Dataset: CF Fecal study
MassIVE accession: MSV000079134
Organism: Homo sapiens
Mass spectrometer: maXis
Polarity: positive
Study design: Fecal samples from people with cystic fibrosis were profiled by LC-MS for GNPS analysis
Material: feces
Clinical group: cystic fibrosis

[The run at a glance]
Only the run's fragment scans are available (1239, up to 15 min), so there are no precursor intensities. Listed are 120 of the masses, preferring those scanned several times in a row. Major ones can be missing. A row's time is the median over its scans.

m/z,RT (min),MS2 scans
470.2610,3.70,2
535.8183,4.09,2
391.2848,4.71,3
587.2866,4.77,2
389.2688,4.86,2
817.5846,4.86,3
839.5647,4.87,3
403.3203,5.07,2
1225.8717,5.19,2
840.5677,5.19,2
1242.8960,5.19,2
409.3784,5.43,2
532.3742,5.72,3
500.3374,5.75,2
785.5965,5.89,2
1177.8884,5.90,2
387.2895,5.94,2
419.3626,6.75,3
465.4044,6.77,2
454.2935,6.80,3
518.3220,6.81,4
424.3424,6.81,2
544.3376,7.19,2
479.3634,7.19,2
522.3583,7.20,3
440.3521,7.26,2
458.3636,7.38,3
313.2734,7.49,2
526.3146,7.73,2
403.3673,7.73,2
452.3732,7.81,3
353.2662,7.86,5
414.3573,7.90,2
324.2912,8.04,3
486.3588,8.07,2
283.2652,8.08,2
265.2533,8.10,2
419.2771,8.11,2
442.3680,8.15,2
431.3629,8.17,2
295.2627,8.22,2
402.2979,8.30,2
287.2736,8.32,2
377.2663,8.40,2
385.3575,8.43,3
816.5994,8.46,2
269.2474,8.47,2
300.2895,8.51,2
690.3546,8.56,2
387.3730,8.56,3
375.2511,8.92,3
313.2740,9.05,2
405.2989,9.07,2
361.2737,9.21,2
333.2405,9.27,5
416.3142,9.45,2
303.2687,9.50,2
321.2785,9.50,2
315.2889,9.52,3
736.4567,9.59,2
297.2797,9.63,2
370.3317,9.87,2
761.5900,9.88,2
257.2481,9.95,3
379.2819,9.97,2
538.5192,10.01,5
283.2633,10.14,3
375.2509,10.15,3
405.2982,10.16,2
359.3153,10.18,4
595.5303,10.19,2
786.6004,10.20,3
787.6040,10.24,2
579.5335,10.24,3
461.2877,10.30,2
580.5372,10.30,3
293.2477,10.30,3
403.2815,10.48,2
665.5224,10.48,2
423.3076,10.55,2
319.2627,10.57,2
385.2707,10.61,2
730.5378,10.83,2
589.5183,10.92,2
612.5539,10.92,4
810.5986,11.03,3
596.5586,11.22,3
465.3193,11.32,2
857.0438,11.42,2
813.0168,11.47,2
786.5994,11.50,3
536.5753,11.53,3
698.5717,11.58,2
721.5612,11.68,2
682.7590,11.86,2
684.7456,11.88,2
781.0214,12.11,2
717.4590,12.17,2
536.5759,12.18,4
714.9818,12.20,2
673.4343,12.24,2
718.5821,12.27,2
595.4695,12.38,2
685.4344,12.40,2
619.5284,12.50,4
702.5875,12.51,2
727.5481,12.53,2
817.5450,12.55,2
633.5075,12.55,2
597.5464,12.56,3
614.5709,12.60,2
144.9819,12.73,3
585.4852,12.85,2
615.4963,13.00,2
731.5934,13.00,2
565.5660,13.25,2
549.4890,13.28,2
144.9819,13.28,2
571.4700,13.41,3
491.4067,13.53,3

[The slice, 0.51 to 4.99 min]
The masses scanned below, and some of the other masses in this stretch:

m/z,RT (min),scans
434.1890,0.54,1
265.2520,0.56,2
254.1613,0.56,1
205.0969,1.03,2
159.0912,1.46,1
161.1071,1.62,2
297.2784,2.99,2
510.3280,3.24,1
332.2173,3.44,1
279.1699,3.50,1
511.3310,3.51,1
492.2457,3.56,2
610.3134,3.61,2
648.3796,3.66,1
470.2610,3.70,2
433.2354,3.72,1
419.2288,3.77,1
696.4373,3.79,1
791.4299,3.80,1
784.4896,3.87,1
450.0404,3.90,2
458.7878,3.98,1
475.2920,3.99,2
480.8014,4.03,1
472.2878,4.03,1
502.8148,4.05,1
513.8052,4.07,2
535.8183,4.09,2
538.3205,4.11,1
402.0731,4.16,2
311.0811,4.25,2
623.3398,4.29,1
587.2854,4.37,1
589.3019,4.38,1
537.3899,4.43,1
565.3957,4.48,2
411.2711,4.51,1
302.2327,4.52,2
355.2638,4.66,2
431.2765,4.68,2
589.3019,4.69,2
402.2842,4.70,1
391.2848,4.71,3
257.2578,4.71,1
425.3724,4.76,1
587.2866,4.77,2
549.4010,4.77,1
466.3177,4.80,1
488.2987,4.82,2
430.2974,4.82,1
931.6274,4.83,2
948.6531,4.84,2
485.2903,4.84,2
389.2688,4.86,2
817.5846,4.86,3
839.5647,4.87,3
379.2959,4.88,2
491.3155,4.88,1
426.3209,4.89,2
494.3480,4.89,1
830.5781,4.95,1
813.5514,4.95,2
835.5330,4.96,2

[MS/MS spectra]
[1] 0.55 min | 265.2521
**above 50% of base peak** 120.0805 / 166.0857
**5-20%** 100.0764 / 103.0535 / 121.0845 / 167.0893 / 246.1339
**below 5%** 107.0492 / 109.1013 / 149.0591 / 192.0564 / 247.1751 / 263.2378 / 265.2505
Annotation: No formula scored well. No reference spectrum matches.

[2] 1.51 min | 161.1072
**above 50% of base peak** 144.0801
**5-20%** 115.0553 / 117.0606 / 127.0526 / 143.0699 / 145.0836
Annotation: [M+H]+ of C10H12N2, probably Tryptamine, NCCc1c[nH]c2ccccc12. Estimated probability 0.81.
Peak assignments: m/z 144.0801 C10H10N+ (loss of NH3)
Chance of each structure for C10H12N2 [M+H]+: Tryptamine, NCCc1c[nH]c2ccccc12 (81%); none of these (19%)

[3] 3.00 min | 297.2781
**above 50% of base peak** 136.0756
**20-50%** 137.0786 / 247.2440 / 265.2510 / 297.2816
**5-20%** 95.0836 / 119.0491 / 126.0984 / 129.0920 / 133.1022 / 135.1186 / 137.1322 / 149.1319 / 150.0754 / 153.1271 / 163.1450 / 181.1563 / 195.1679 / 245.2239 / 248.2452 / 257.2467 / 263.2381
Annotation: Tentative composition C19H37O2+. Some main peaks are unassigned, so the spectrum may be mixed.

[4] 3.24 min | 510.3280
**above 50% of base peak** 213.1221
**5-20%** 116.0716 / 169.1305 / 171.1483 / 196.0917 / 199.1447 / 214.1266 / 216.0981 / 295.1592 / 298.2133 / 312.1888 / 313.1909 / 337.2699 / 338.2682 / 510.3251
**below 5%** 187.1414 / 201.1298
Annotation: [M+H]+ of C25H43N5O6; probably CC(C)C(N)C(=O)NC(C(=O)NC(C(=O)N1CCCC1C(=O)N1CCCC1C(=O)O)C(C)C)C(C)C or a near isomer. Estimated probability 0.75. Class: Polypeptides.
Peak assignments: m/z 171.1483 C9H19N2O+; m/z 196.0917 C5H14N3O5+; m/z 199.1447 C10H19N2O2+; m/z 213.1221 C10H17N2O3+; m/z 216.0981 C8H14N3O4+; m/z 295.1592 C10H23N4O6+; m/z 312.1888 C10H26N5O6+; m/z 337.2699 C16H37N2O5+; m/z 338.2682 C20H36NO3+; m/z 510.3251 C25H44N5O6+ (precursor)

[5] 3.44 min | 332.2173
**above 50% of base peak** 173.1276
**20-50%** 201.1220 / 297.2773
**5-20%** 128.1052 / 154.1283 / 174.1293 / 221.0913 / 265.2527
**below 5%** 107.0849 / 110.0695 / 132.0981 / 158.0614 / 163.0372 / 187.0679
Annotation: C15H30N3O5+; most likely C15H29N3O5 as [M+H]+. No structure assigned. This scan alone may not settle the call. Estimated probability 0.80.
Peak assignments: m/z 173.1276 C8H17N2O2+; m/z 201.1220 C9H17N2O3+
Chance of each structure for C15H29N3O5 [M+H]+: Ser-Leu-Leu, CC(C)CC(NC(=O)C(CC(C)C)NC(=O)C(N)CO)C(=O)O (17%); Ser-Leu-Ile, CCC(C)C(NC(=O)C(CC(C)C)NC(=O)C(N)CO)C(=O)O (7%); Ser-Ile-Leu, CCC(C)C(NC(=O)C(N)CO)C(=O)NC(CC(C)C)C(=O)O (5%); Ser-Ile-Ile, CCC(C)C(NC(=O)C(NC(=O)C(N)CO)C(C)CC)C(=O)O (3%); none of these (68%)

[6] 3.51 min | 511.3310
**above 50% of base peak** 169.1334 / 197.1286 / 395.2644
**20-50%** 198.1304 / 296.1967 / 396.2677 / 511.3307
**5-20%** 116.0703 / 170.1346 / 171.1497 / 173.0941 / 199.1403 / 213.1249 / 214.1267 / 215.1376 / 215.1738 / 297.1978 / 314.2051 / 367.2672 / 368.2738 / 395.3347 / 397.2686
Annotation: C25H44N5O6+; most likely C25H43N5O6 as [M+H]+. No structure assigned. What was isolated is the M+1 isotope of that ion. Estimated probability 0.88.

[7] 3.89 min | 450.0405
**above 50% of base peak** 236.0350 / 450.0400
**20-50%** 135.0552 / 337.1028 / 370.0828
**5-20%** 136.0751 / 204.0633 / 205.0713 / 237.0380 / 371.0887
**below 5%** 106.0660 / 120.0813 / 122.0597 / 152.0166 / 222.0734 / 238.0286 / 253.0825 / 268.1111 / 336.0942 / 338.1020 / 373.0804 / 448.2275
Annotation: Tentatively Cc1c(OCC(F)(F)F)ccnc1CSc1nc2ccc(OS(=O)(=O)O)cc2[nH]1 or a related isomer (C16H14F3N3O5S2, [M+H]+). Estimated probability 0.52.
Peak assignments: m/z 136.0751 C8H10NO+; m/z 205.0713 C9H10F3NO+•; m/z 337.1028 C16H14F3N3O2+•; m/z 370.0828 C16H15F3N3O2S+ (loss of SO3); m/z 450.0400 C16H15F3N3O5S2+ (precursor)
Chance of each structure for C16H14F3N3O5S2 [M+H]+: Cc1c(OCC(F)(F)F)ccnc1CSc1nc2ccc(OS(=O)(=O)O)cc2[nH]1 (39%); Cc1c(OCC(F)(F)F)ccnc1CSc1nc2c(OS(=O)(=O)O)cccc2[nH]1 (29%); none of these (32%)

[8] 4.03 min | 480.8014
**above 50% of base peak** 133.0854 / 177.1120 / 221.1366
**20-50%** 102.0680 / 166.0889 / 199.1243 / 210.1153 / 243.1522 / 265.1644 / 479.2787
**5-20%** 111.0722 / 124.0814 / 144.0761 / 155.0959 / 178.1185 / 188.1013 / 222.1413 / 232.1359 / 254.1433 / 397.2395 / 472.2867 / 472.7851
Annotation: Fragments with one fitting formula: 144.0761 C5H10N3O2+. No formula scored well. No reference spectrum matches.

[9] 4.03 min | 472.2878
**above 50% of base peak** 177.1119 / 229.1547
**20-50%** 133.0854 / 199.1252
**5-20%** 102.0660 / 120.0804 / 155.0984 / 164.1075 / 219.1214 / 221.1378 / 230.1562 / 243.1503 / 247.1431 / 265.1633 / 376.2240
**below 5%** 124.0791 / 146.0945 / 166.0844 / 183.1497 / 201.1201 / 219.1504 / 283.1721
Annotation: Fragments with one fitting formula: 164.1075 C10H14NO+, 120.0804 C8H10N+. No formula scored well. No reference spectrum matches.

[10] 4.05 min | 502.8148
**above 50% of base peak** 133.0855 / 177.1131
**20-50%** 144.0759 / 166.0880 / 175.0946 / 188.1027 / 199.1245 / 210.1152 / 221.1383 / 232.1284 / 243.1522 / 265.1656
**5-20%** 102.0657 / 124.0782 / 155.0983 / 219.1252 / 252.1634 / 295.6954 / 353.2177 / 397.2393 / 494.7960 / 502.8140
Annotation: Fragments with one fitting formula: 144.0759 C5H10N3O2+, 102.0657 C3H8N3O+. No formula scored well. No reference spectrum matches.

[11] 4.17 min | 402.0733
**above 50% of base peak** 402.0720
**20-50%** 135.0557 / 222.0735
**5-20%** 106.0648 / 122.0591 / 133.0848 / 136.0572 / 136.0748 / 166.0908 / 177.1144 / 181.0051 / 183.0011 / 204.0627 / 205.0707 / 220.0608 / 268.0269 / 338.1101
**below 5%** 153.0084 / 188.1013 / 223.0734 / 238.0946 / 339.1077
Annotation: [M+H]+ of C16H14F3N3O4S; best candidate, uncertain: Cc1c(OCC(F)(F)F)ccnc1CS(=O)(=O)c1nc2ccc(O)cc2[nH]1. Estimated probability 0.69. Class: Benzimidazoles.
Peak assignments: m/z 106.0648 C7H8N+; m/z 122.0591 C7H8NO+; m/z 136.0748 C8H10NO+; m/z 268.0269 C12H7F3N2S+•; m/z 338.1101 C16H15F3N3O2+ (loss of O2S); m/z 402.0720 C16H15F3N3O4S+ (precursor)
Chance of each structure for C16H14F3N3O4S [M+H]+: Cc1c(OCC(F)(F)F)ccnc1CS(=O)(=O)c1nc2ccc(O)cc2[nH]1 (69%); Cc1c(OCC(F)(F)F)cc[n+]([O-])c1CS(=O)(=O)c1nc2ccccc2[nH]1 (4%); none of these (27%)

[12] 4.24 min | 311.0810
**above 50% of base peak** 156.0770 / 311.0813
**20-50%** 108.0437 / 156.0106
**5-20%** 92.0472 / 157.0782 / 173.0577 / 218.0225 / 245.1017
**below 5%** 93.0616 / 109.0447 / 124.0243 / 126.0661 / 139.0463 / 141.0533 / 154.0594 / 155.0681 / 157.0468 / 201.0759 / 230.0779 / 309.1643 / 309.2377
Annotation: [M+H]+ of C12H14N4O4S, probably Sulfadimethoxine, COc1cc(NS(=O)(=O)c2ccc(N)cc2)nc(OC)n1. Estimated probability 0.77.
Peak assignments: m/z 108.0437 C6H6NO+; m/z 126.0661 C5H8N3O+; m/z 156.0106 C6H6NO2S+; m/z 156.0770 C6H10N3O2+; m/z 173.0577 C9H7N3O+•; m/z 201.0759 C10H9N4O+; m/z 218.0225 C6H8N3O4S+ (loss of C6H7N); m/z 245.1017 C12H13N4O2+ (loss of H2O2S); m/z 311.0813 C12H15N4O4S+ (precursor)
Chance of each structure for C12H14N4O4S [M+H]+: Sulfadimethoxine, COc1cc(NS(=O)(=O)c2ccc(N)cc2)nc(OC)n1 (77%); sulphamoprine, COc1cc(OC)nc(NS(=O)(=O)c2ccc(N)cc2)n1 (9%); Sulfadoxine, COc1ncnc(NS(=O)(=O)c2ccc(N)cc2)c1OC (5%); none of these (9%)

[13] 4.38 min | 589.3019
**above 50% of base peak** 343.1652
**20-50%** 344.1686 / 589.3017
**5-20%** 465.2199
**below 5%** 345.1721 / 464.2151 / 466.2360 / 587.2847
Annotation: [M+H]+ of C33H40N4O6; best candidate, uncertain: C=CC1=C(C)C(CC2=NC(=Cc3[nH]c(CC4NC(=O)C(C)=C4CC)c(C)c3CCC(=O)O)C(CCC(=O)O)=C2C)NC1=O. Estimated probability 0.59. Class: Tetrapyrroles and derivatives.
Peak assignments: m/z 343.1652 C19H23N2O4+; m/z 589.3017 C33H41N4O6+ (precursor)
Chance of each structure for C33H40N4O6 [M+H]+: C=CC1=C(C)C(CC2=NC(=Cc3[nH]c(CC4NC(=O)C(C)=C4CC)c(C)c3CCC(=O)O)C(CCC(=O)O)=C2C)NC1=O (59%); none of these (41%)

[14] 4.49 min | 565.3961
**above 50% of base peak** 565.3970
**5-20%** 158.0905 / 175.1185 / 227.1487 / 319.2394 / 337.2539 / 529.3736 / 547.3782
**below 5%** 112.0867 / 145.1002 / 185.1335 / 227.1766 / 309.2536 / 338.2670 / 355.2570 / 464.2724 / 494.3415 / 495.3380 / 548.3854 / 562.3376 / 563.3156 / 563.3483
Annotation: [M+H]+ of C30H52N4O6; probably Arg-CA, CC(CCC(=O)NC(CCCNC(=N)N)C(=O)O)C1CCC2C3C(O)CC4CC(O)CCC4(C)C3CC(O)C12C or a near isomer.

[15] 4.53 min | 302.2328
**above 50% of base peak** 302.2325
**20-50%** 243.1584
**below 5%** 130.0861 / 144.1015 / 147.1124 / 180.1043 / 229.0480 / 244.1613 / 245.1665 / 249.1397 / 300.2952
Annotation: Tentative composition C16H32NO4+. This scan alone may not settle the call. Estimated probability 0.80.
Peak assignments: m/z 130.0861 C6H12NO2+; m/z 144.1015 C7H14NO2+; m/z 243.1584 C13H23O4+ (loss of C3H9N); m/z 302.2325 C16H32NO4+ (precursor)
Chance of each structure for C16H31NO4 [M+H]+: O-2,6-dimethylheptanoyl-(R)-carnitine, CC(C)CCCC(C)C(=O)OC(CC(=O)[O-])C[N+](C)(C)C (24%); none of these (76%)

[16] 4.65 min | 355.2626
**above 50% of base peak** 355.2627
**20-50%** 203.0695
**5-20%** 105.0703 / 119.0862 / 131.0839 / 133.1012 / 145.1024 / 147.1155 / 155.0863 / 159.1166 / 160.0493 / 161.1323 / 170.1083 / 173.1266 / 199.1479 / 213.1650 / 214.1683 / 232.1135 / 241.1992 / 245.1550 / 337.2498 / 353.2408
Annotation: The ion is C24H35O2+.

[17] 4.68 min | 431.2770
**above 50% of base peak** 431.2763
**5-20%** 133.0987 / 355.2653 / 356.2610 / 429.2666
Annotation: The ion is C24H40NaO5+.

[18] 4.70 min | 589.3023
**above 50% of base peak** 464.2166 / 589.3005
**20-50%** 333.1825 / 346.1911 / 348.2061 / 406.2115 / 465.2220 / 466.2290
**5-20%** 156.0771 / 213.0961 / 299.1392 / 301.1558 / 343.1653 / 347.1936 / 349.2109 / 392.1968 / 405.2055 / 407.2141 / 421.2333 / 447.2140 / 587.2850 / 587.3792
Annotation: C33H41N4O6+; most likely C33H40N4O6 as [M+H]+. No structure assigned. Estimated probability 0.84.
Peak assignments: m/z 156.0771 C6H10N3O2+; m/z 299.1392 C17H19N2O3+; m/z 301.1558 C17H21N2O3+; m/z 343.1653 C19H23N2O4+; m/z 346.1911 C22H24N3O+; m/z 348.2061 C22H26N3O+; m/z 392.1968 C23H26N3O3+; m/z 405.2055 C26H29O4+; m/z 406.2115 C24H28N3O3+; m/z 421.2333 C22H33N2O6+; m/z 447.2140 C28H31O5+; m/z 464.2166 C26H30N3O5+; m/z 589.3005 C33H41N4O6+ (precursor)
Chance of each structure for C33H40N4O6 [M+H]+: CC=C1C(=CC2=NC(=Cc3[nH]c(CC4NC(=O)C(CC)=C4C)c(C)c3CCC(=O)O)C(CCC(=O)O)=C2C)NC(=O)C1C (in silico) (13%); none of these (87%)

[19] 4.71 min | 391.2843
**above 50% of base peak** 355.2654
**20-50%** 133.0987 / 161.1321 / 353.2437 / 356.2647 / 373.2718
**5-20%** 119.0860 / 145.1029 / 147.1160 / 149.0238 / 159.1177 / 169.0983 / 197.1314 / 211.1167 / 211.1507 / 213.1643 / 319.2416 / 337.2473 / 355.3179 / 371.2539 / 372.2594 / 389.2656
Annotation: The ion is C24H39O4+.

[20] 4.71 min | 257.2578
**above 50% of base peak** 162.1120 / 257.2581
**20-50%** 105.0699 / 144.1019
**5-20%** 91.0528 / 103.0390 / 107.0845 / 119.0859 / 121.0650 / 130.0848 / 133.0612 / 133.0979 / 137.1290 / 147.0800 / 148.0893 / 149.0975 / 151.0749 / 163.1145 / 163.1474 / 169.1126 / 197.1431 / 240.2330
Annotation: The ion is C15H33N2O+. This scan alone may not settle the call. Some main peaks are unassigned, so the spectrum may be mixed.

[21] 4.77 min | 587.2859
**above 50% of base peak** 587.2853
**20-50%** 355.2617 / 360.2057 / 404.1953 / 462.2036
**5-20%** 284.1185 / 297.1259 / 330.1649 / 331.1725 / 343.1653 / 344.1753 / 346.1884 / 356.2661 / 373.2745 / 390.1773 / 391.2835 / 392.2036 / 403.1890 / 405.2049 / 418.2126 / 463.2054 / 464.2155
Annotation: C33H39N4O6+; most likely C33H38N4O6 as [M+H]+. No structure assigned. Estimated probability 0.90.
Peak assignments: m/z 284.1185 C19H14N3+; m/z 297.1259 C22H17O+; m/z 330.1649 C14H24N3O6+; m/z 331.1725 C14H25N3O6+•; m/z 343.1653 C19H23N2O4+; m/z 344.1753 C22H22N3O+; m/z 346.1884 C19H26N2O4+•; m/z 360.2057 C23H26N3O+; m/z 390.1773 C20H26N2O6+•; m/z 391.2835 C25H35N4+; m/z 392.2036 C19H28N4O5+•; m/z 403.1890 C26H27O4+; m/z 404.1953 C24H26N3O3+; m/z 418.2126 C25H28N3O3+; m/z 464.2155 C26H30N3O5+; m/z 587.2853 C33H39N4O6+ (precursor)

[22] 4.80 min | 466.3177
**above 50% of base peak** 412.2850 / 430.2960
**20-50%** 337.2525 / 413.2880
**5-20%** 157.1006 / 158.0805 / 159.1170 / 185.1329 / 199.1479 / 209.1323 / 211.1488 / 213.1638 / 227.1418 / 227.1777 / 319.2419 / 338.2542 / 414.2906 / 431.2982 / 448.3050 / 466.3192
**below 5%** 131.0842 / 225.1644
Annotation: Neutral formula C26H43NO6 ([M+H]+); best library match glycocholic acid, SMILES OC(=O)CNC(=O)CCC(C)C1CCC2C3C(O)CC4CC(O)CCC4(C)C3CC(O)C12C.
Peak assignments: m/z 157.1006 C12H13+; m/z 158.0805 C7H12NO3+; m/z 159.1170 C12H15+; m/z 185.1329 C14H17+; m/z 199.1479 C15H19+; m/z 209.1323 C16H17+; m/z 211.1488 C16H19+; m/z 213.1638 C16H21+; m/z 225.1644 C17H21+; m/z 227.1418 C16H19O+; m/z 227.1777 C17H23+; m/z 319.2419 C24H31+; m/z 337.2525 C24H33O+; m/z 412.2850 C26H38NO3+ (loss of 3 H2O); m/z 430.2960 C26H40NO4+ (loss of 2 H2O); m/z 448.3050 C26H42NO5+ (loss of H2O); m/z 466.3192 C26H44NO6+ (precursor)

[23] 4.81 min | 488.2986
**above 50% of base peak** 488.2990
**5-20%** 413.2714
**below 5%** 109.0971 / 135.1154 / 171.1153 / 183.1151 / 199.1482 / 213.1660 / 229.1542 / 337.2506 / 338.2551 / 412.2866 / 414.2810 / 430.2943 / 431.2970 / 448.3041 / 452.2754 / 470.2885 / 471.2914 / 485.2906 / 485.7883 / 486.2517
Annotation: Comes out with scan 22, and the two masses fit one molecule, C26H43NO6, as [M+H]+ there and [M+Na]+ here. The ion is then C26H43NNaO6+.

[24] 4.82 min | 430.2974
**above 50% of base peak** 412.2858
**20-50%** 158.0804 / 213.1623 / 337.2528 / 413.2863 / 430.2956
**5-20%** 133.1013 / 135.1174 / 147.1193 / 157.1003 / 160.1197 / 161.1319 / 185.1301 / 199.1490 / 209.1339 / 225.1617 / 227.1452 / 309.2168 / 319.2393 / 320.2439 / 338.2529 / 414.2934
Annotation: Appears at about the same time as scan 22, and the two masses fit one molecule, C26H43NO6, as [M+H]+ there and [M+H-2H2O]+ here. The ion is then C26H40NO4+.
Peak assignments: m/z 133.1013 C10H13+; m/z 135.1174 C10H15+; m/z 157.1003 C12H13+; m/z 158.0804 C7H12NO3+; m/z 161.1319 C12H17+; m/z 199.1490 C15H19+; m/z 213.1623 C16H21+; m/z 337.2528 C24H33O+ (loss of C2H7NO3); m/z 412.2858 C26H38NO3+ (loss of H2O); m/z 430.2956 C26H40NO4+ (precursor)

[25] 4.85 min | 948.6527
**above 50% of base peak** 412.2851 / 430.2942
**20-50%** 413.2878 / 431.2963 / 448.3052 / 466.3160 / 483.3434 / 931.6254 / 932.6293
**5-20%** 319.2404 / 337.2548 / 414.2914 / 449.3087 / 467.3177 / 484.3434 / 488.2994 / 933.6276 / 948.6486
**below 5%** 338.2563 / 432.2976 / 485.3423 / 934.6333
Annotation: Appears at about the same time as scan 22, and together they fit one molecule, C26H43NO6, as [M+H]+ there and [2M+NH4]+ here. Tentatively glycocholic acid, CC(CCC(=O)NCC(=O)O)C1CCC2C3C(O)CC4CC(O)CCC4(C)C3CC(O)C12C or a related isomer (C26H43NO6, [2M+NH4]+). Estimated probability 0.55. Class: Steroids and steroid derivatives. Another ion of the same compound would help confirm this.
Peak assignments: m/z 319.2404 C24H31+; m/z 412.2851 C26H38NO3+; m/z 430.2942 C26H40NO4+; m/z 448.3052 C26H42NO5+; m/z 466.3160 C26H44NO6+; m/z 484.3434 C30H46NO4+; m/z 488.2994 C28H42NO6+; m/z 931.6254 C52H87N2O12+ (loss of NH3); m/z 932.6293 C52H88N2O12+•; m/z 948.6486 C52H90N3O12+ (precursor)

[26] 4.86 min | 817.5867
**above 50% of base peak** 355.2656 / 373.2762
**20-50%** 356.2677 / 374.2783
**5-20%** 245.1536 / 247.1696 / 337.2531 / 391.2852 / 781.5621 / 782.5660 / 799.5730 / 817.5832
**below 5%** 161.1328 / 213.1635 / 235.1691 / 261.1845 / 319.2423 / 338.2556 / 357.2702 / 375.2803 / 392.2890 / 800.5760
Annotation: Tentative composition C48H81O10+. This scan alone may not settle the call.

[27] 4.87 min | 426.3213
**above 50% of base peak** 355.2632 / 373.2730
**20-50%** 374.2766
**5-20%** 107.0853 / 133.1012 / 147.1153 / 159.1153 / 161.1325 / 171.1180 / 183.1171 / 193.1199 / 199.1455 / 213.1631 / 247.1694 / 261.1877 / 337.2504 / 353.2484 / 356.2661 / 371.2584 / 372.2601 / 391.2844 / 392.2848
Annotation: cholic acid, CC(CCC(=O)O)C1CCC2C3C(O)CC4CC(O)CCC4(C)C3CC(O)C12C or a close isomer (C24H40O5, [M+NH4]+). Estimated probability 0.90.
Peak assignments: m/z 107.0853 C8H11+; m/z 133.1012 C10H13+; m/z 161.1325 C12H17+; m/z 183.1171 C14H15+; m/z 213.1631 C16H21+; m/z 337.2504 C24H33O+; m/z 355.2632 C24H35O2+; m/z 373.2730 C24H37O3+ (loss of 2 H2O + NH3); m/z 391.2844 C24H39O4+ (loss of H2O + NH3)
Chance of each structure for C24H40O5 [M+NH4]+: cholic acid, CC(CCC(=O)O)C1CCC2C3C(O)CC4CC(O)CCC4(C)C3CC(O)C12C (36%); Muricholic acid, CC(CCC(=O)O)C1CCC2C3C(O)C(O)C4CC(O)CCC4(C)C3CCC12C (16%); 1,3,12-Trihydroxycholan-24-oic acid, CC(CCC(=O)O)C1CCC2C3CCC4CC(O)CC(O)C4(C)C3CC(O)C12C (5%); avicholic acid, CC(CCC(=O)O)C1C(O)CC2C3C(O)CC4CC(O)CCC4(C)C3CCC21C (4%); 6a,12a-Dihydroxylithocholic acid, CC(CCC(=O)O)C1CCC2C3CC(O)C4CC(O)CCC4(C)C3CC(O)C12C (4%); none of these (35%)

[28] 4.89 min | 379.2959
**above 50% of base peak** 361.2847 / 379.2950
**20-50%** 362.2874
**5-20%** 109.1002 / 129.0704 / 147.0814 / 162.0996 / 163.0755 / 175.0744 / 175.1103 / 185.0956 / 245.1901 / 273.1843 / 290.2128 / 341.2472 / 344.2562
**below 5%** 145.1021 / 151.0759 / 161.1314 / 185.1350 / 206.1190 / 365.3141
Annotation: C22H39N2O3+; most likely C22H38N2O3 as [M+H]+. No structure assigned. Estimated probability 0.76.
Peak assignments: m/z 109.1002 C8H13+; m/z 129.0704 C10H9+; m/z 151.0759 C9H11O2+; m/z 161.1314 C12H17+; m/z 163.0755 C10H11O2+; m/z 175.0744 C11H11O2+; m/z 185.0956 C13H13O+; m/z 245.1901 C17H25O+; m/z 290.2128 C18H28NO2+ (loss of C4H11NO); m/z 344.2562 C22H34NO2+ (loss of H2O + NH3); m/z 361.2847 C22H37N2O2+ (loss of H2O); m/z 379.2950 C22H39N2O3+ (precursor)

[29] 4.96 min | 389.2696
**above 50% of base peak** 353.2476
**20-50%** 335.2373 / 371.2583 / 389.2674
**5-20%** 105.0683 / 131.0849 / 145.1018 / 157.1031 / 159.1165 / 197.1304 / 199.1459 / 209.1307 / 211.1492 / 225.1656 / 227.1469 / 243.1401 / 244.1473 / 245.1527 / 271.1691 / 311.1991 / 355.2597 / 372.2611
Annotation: [M+H-H2O]+ of C24H38O5; best candidate, uncertain: 7-Ketodeoxycholic acid, CC(CCC(=O)O)C1CCC2C3C(=O)CC4CC(O)CCC4(C)C3CC(O)C12C. Estimated probability 0.69. Class: Steroids and steroid derivatives.
Peak assignments: m/z 131.0849 C10H11+; m/z 145.1018 C11H13+; m/z 159.1165 C12H15+; m/z 211.1492 C16H19+; m/z 245.1527 C16H21O2+; m/z 271.1691 C18H23O2+; m/z 311.1991 C21H27O2+; m/z 335.2373 C24H31O+ (loss of 3 H2O); m/z 353.2476 C24H33O2+ (loss of 2 H2O); m/z 371.2583 C24H35O3+ (loss of H2O); m/z 389.2674 C24H37O4+ (precursor)
Chance of each structure: 7-Ketodeoxycholic acid, CC(CCC(=O)O)C1CCC2C3C(=O)CC4CC(O)CCC4(C)C3CC(O)C12C as [M+H-H2O]+ (69%); CC(CCC(=O)O)C1CCC2C3=CCC4CC(O)CCC4(C)C3=CC(O)C21C as [M+H]+ (4%); none of these (27%)

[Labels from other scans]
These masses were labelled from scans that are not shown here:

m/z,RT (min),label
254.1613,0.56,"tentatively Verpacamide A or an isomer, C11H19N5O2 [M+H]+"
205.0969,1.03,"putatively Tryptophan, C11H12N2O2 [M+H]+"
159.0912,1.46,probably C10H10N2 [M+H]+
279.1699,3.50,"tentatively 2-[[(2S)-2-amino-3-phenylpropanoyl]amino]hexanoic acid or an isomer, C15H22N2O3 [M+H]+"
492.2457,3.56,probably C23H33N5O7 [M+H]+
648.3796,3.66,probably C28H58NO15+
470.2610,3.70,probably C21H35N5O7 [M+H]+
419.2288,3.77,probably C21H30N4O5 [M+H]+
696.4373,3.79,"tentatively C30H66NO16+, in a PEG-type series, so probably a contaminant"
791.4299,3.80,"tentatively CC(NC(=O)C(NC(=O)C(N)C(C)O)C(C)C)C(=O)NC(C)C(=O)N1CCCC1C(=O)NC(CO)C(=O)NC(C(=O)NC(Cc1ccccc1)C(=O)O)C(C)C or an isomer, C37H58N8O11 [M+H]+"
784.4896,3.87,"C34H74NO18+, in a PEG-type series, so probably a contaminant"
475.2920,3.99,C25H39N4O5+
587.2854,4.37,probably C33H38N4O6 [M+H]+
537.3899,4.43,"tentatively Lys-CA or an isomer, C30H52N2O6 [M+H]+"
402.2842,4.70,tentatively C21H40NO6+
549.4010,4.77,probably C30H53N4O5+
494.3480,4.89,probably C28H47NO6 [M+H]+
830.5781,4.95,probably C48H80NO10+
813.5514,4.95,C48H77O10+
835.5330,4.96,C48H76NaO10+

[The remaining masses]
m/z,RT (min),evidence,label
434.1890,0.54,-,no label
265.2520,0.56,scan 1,no label
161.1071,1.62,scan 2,"likely Tryptamine, C10H12N2 [M+H]+"
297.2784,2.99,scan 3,tentatively C19H37O2+ (the spectrum may be mixed)
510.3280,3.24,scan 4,"likely CC(C)C(N)C(=O)NC(C(=O)NC(C(=O)N1CCCC1C(=O)N1CCCC1C(=O)O)C(C)C)C(C)C or an isomer, C25H43N5O6 [M+H]+"
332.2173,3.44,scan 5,probably C15H29N3O5 [M+H]+
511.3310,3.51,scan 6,perhaps an isotope peak of C25H44N5O6+
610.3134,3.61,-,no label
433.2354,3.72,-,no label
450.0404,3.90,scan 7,"tentatively Cc1c(OCC(F)(F)F)ccnc1CSc1nc2ccc(OS(=O)(=O)O)cc2[nH]1 or an isomer, C16H14F3N3O5S2 [M+H]+"
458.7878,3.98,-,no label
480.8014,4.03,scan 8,no label
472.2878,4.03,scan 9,no label
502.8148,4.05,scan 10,no label
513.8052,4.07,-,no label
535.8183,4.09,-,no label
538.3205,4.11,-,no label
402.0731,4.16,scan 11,"tentatively Cc1c(OCC(F)(F)F)ccnc1CS(=O)(=O)c1nc2ccc(O)cc2[nH]1, C16H14F3N3O4S [M+H]+"
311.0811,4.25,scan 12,"likely Sulfadimethoxine, C12H14N4O4S [M+H]+, often an added standard"
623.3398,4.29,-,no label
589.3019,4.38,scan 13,"tentatively C=CC1=C(C)C(CC2=NC(=Cc3[nH]c(CC4NC(=O)C(C)=C4CC)c(C)c3CCC(=O)O)C(CCC(=O)O)=C2C)NC1=O, C33H40N4O6 [M+H]+"
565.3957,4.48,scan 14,"likely Arg-CA or an isomer, C30H52N4O6 [M+H]+"
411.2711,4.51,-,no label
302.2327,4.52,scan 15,tentatively C16H32NO4+
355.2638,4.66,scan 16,probably C24H35O2+
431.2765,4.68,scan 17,probably C24H40NaO5+
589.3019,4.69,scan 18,probably C33H40N4O6 [M+H]+
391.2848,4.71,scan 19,probably C24H39O4+
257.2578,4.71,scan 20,probably C15H33N2O+ (the spectrum may be mixed)
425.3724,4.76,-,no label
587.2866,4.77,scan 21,probably C33H38N4O6 [M+H]+
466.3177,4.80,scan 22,"putatively glycocholic acid, C26H43NO6 [M+H]+"
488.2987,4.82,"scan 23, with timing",probably [M+Na]+ of the molecule that gives 466.3177 (putatively glycocholic acid)
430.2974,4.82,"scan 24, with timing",probably [M+H-2H2O]+ of the molecule that gives 466.3177 (putatively glycocholic acid)
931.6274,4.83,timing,probably [2M+H]+ of the molecule that gives 466.3177 (putatively glycocholic acid)
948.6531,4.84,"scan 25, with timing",probably [2M+NH4]+ of the molecule that gives 466.3177 (putatively glycocholic acid)
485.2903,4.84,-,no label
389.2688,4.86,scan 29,"tentatively 7-Ketodeoxycholic acid, C24H38O5 [M+H-H2O]+"
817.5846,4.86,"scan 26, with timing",probably [2M+H]+ of the molecule that gives 426.3209 (cholic acid or an isomer)
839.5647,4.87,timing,probably [2M+Na]+ of the molecule that gives 426.3209 (cholic acid or an isomer)
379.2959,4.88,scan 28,probably C22H38N2O3 [M+H]+
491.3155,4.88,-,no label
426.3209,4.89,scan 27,"cholic acid or an isomer, C24H40O5 [M+NH4]+"

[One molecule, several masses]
- At 4.80 min, 5 masses probably come from one molecule, putatively glycocholic acid (C26H43NO6): 466.3177 [M+H]+, 488.2987 [M+Na]+, 430.2974 [M+H-2H2O]+, 931.6274 [2M+H]+ and 948.6531 [2M+NH4]+.
- At 4.89 min, 3 masses probably come from one molecule, cholic acid or an isomer (C24H40O5): 426.3209 [M+NH4]+, 817.5846 [2M+H]+ and 839.5647 [2M+Na]+.